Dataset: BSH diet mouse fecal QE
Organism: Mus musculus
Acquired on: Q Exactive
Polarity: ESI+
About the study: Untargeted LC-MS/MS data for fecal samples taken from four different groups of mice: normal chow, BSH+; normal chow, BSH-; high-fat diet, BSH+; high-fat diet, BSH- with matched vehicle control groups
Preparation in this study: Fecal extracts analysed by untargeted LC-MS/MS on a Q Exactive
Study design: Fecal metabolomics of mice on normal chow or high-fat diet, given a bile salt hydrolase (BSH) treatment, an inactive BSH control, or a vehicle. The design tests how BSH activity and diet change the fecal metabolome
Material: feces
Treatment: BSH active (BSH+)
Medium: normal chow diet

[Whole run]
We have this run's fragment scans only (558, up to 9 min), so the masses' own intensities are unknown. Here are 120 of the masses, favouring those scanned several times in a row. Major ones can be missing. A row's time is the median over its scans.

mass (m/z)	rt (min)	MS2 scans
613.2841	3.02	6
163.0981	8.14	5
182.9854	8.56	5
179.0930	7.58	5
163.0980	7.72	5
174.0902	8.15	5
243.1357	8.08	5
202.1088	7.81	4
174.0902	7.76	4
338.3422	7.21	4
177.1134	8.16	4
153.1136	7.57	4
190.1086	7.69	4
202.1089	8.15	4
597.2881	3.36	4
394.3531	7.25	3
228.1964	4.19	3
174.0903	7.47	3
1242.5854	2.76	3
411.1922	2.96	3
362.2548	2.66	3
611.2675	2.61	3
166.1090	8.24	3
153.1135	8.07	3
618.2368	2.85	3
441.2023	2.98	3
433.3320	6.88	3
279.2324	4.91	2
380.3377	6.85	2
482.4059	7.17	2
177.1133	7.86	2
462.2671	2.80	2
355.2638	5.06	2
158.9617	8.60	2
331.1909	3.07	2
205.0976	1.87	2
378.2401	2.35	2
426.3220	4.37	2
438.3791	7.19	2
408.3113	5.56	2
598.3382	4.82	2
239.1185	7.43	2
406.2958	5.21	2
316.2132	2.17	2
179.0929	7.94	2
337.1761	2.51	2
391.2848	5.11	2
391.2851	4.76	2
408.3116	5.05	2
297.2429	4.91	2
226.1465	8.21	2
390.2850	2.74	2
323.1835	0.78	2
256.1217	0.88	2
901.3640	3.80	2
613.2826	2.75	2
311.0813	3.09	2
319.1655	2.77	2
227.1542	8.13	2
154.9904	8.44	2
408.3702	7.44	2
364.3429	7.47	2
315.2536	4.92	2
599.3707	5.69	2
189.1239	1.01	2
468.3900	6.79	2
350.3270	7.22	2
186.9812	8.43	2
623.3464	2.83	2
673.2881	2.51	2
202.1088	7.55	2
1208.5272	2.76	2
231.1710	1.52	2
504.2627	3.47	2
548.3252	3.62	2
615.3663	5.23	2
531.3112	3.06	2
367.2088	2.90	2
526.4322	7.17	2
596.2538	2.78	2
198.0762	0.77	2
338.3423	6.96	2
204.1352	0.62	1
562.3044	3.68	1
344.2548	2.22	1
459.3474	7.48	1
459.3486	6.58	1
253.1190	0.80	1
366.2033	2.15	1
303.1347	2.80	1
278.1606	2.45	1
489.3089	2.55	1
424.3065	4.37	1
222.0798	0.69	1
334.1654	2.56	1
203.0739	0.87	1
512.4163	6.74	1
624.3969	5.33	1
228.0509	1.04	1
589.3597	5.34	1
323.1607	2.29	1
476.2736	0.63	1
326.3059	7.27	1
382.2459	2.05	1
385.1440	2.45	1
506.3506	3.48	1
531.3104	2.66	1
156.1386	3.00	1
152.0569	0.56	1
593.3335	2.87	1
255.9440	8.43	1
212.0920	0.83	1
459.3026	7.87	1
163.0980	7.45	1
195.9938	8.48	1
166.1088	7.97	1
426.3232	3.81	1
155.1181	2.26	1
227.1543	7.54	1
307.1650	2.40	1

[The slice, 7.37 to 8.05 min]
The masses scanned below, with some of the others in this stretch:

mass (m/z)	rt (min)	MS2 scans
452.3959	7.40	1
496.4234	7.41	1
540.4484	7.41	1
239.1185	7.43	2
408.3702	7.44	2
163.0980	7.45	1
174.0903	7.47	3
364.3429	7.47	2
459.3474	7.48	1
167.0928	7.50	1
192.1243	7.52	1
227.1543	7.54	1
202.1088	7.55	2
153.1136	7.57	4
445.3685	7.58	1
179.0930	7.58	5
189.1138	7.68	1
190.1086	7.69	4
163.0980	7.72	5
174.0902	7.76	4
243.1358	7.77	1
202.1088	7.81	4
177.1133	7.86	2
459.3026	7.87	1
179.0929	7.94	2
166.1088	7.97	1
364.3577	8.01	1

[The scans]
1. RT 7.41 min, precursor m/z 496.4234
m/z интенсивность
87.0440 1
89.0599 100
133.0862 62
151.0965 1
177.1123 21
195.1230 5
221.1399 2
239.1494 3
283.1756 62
C26H58NO7+; most likely C26H54O7 as [M+NH4]+. No structure assigned. Likely class: Organooxygen compounds.
Peaks: 195.1230 C8H19O5+ | 283.1756 C12H27O7+

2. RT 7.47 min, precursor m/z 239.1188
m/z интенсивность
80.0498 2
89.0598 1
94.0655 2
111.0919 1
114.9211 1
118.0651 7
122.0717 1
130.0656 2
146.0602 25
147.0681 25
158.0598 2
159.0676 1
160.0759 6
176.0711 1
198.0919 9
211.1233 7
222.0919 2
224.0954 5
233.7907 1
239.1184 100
Ion formula C15H15N2O+; adduct and structure open.
Peaks: 80.0498 C5H6N+ | 94.0655 C6H8N+ | 118.0651 C8H8N+ | 130.0656 C9H8N+ | 146.0602 C9H8NO+ | 147.0681 C9H9NO+• | 158.0598 C10H8NO+ | 160.0759 C10H10NO+ | 198.0919 C13H12NO+ | 211.1233 C14H15N2+ | 222.0919 C15H12NO+ | 224.0954 C14H12N2O+• | 239.1184 C15H15N2O+ (precursor)

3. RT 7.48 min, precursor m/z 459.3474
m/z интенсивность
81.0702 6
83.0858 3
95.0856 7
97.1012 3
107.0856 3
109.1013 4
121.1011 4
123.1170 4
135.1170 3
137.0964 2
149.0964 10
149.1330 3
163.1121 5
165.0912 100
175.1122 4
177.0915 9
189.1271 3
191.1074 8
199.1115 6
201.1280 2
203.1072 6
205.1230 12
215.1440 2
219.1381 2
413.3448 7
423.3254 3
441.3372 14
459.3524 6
Ion formula C29H47O4+; adduct and structure open. Likely class: Prenol lipids.
Peaks: 81.0702 C6H9+ | 95.0856 C7H11+ | 109.1013 C8H13+ | 121.1011 C9H13+ | 123.1170 C9H15+ | 149.0964 C10H13O+ | 163.1121 C11H15O+ | 165.0912 C10H13O2+ | 175.1122 C12H15O+ | 177.0915 C11H13O2+ | 191.1074 C12H15O2+ | 199.1115 C14H15O+ | 203.1072 C13H15O2+ | 205.1230 C13H17O2+ | 441.3372 C29H45O3+ | 459.3524 C29H47O4+ (precursor)

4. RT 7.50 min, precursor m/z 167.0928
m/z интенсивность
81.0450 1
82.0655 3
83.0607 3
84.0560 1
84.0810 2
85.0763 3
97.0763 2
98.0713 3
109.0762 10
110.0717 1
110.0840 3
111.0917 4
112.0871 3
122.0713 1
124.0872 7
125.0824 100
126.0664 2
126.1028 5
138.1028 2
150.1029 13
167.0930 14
C7H11N4O+; most likely C7H10N4O as [M+H]+. No structure assigned. Likely class: Organonitrogen compounds.
Peaks: 109.0762 C6H9N2+ | 111.0917 C6H11N2+ | 124.0872 C6H10N3+ | 125.0824 C5H9N4+ | 167.0930 C7H11N4O+ (precursor)
Ranked candidates for C7H10N4O [M+H]+: CC(=O)Nc1nc(C)nc(C)n1 (in silico) 0.09 | CC(=O)Nc1nnc(C)c(C)n1 (in silico) 0.05 | N-(4-amino-2-methylpyrimidin-5-yl)acetamide, CC(=O)Nc1cnc(C)nc1N 0.04 | not listed 0.82

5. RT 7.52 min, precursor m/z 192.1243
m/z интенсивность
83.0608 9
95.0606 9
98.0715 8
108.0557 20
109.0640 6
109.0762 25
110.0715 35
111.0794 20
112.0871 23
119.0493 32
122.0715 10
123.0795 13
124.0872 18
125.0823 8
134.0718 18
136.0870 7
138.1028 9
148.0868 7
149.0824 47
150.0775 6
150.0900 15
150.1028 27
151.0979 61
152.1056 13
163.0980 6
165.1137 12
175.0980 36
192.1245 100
Ion formula C9H14N5+; adduct and structure open.
Peaks: 83.0608 C4H7N2+ | 95.0606 C5H7N2+ | 98.0715 C4H8N3+ | 108.0557 C5H6N3+ | 109.0762 C6H9N2+ | 110.0715 C5H8N3+ | 112.0871 C5H10N3+ | 122.0715 C6H8N3+ | 123.0795 C6H9N3+• | 124.0872 C6H10N3+ | 125.0823 C5H9N4+ | 134.0718 C7H8N3+ | 136.0870 C7H10N3+ | 138.1028 C7H12N3+ | 148.0868 C8H10N3+ | 149.0824 C7H9N4+ | 150.0775 C6H8N5+ | 150.0900 C7H10N4+• | 150.1028 C8H12N3+ | 151.0979 C7H11N4+ | 152.1056 C7H12N4+• | 163.0980 C8H11N4+ | 165.1137 C8H13N4+ | 175.0980 C9H11N4+ | 192.1245 C9H14N5+ (precursor)

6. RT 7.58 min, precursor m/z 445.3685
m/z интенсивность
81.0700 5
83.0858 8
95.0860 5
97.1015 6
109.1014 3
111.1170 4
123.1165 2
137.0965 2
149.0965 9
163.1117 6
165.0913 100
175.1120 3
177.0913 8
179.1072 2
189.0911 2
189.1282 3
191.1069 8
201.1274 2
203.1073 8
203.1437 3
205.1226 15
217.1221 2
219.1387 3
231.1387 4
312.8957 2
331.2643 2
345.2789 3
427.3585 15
Ion formula C29H49O3+; adduct and structure open. Likely class: Prenol lipids.
Peaks: 81.0700 C6H9+ | 83.0858 C6H11+ | 95.0860 C7H11+ | 97.1015 C7H13+ | 149.0965 C10H13O+ | 163.1117 C11H15O+ | 165.0913 C10H13O2+ | 177.0913 C11H13O2+ | 191.1069 C12H15O2+ | 203.1073 C13H15O2+ | 205.1226 C13H17O2+ | 427.3585 C29H47O2+

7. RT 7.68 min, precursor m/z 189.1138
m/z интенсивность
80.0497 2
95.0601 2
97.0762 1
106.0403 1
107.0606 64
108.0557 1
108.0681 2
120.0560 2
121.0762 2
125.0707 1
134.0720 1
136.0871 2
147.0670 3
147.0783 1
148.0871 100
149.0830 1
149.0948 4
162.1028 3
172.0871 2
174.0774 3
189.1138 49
Ion formula C10H13N4+; adduct and structure open.
Peaks: 107.0606 C6H7N2+ | 148.0871 C8H10N3+ | 189.1138 C10H13N4+ (precursor)

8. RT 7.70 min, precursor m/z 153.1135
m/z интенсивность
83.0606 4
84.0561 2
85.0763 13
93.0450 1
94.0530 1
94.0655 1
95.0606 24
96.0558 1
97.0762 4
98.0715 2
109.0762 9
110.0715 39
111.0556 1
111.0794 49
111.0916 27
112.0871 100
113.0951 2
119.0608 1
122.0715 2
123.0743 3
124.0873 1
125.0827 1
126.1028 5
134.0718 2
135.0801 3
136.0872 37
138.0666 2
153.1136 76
Ion formula C7H13N4+; adduct and structure open.
Peaks: 83.0606 C4H7N2+ | 85.0763 C4H9N2+ | 95.0606 C5H7N2+ | 97.0762 C5H9N2+ | 109.0762 C6H9N2+ | 110.0715 C5H8N3+ | 111.0916 C6H11N2+ | 112.0871 C5H10N3+ | 126.1028 C6H12N3+ | 136.0872 C7H10N3+ | 153.1136 C7H13N4+ (precursor)

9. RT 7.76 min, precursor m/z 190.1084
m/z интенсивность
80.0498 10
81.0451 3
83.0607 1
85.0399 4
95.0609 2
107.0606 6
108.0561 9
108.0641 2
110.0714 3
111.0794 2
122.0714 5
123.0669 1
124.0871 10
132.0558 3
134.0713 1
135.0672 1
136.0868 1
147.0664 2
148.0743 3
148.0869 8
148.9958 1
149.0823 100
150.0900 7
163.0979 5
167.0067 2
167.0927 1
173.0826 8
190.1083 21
Ion formula C9H12N5+; adduct and structure open.
Peaks: 80.0498 C5H6N+ | 107.0606 C6H7N2+ | 108.0561 C5H6N3+ | 122.0714 C6H8N3+ | 124.0871 C6H10N3+ | 148.0869 C8H10N3+ | 149.0823 C7H9N4+ | 163.0979 C8H11N4+ | 173.0826 C9H9N4+ | 190.1083 C9H12N5+ (precursor)

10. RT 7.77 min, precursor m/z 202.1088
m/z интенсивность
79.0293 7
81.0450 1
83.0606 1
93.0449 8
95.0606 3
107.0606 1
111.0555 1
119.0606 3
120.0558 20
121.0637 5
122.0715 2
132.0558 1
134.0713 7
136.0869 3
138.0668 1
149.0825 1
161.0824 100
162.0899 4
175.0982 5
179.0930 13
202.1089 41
Ion formula C10H12N5+; adduct and structure open.
Peaks: 79.0293 C4H3N2+ | 93.0449 C5H5N2+ | 120.0558 C6H6N3+ | 134.0713 C7H8N3+ | 161.0824 C8H9N4+ | 175.0982 C9H11N4+ | 202.1089 C10H12N5+ (precursor)

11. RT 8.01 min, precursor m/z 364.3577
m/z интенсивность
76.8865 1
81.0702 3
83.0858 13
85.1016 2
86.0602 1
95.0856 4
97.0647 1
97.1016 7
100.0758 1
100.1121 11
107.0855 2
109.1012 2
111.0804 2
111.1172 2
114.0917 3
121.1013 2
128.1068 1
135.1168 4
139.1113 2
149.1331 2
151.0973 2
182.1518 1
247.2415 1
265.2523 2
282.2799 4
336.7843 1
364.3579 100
C24H46NO+; most likely C24H45NO as [M+H]+. No structure assigned.
Peaks: 81.0702 C6H9+ | 83.0858 C6H11+ | 85.1016 C6H13+ | 86.0602 C4H8NO+ | 95.0856 C7H11+ | 97.0647 C6H9O+ | 97.1016 C7H13+ | 100.0758 C5H10NO+ | 100.1121 C6H14N+ | 107.0855 C8H11+ | 109.1012 C8H13+ | 111.0804 C7H11O+ | 111.1172 C8H15+ | 114.0917 C6H12NO+ | 121.1013 C9H13+ | 128.1068 C7H14NO+ | 135.1168 C10H15+ | 139.1113 C9H15O+ | 149.1331 C11H17+ | 247.2415 C18H31+ | 265.2523 C18H33O+ | 282.2799 C18H36NO+ | 364.3579 C24H46NO+ (precursor)

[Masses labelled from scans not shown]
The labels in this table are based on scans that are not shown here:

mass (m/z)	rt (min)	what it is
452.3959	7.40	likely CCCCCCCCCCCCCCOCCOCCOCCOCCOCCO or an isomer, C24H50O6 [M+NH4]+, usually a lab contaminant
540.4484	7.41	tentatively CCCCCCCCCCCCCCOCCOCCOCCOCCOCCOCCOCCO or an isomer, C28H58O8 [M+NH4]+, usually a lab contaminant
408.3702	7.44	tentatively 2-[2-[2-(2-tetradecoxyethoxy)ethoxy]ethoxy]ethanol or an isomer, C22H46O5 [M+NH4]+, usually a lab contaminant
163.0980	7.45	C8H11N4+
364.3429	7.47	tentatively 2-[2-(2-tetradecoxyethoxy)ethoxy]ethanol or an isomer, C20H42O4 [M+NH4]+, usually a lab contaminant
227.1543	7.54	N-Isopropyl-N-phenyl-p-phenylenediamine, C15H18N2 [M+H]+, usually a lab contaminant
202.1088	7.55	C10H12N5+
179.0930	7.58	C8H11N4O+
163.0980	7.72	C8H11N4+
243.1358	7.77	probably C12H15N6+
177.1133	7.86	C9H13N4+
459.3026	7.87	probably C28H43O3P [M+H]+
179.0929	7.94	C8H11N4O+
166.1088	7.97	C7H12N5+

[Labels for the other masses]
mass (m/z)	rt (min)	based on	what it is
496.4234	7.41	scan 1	probably C26H54O7 [M+NH4]+, in a PEG-type series, so probably a contaminant
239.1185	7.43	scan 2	C15H15N2O+
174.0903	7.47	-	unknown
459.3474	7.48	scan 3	C29H47O4+
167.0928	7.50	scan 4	probably C7H10N4O [M+H]+
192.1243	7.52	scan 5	C9H14N5+
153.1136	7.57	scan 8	C7H13N4+
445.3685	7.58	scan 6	C29H49O3+
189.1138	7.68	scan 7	C10H13N4+
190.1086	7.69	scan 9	C9H12N5+
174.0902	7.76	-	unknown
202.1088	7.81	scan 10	C10H12N5+
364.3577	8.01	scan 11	probably C24H45NO [M+H]+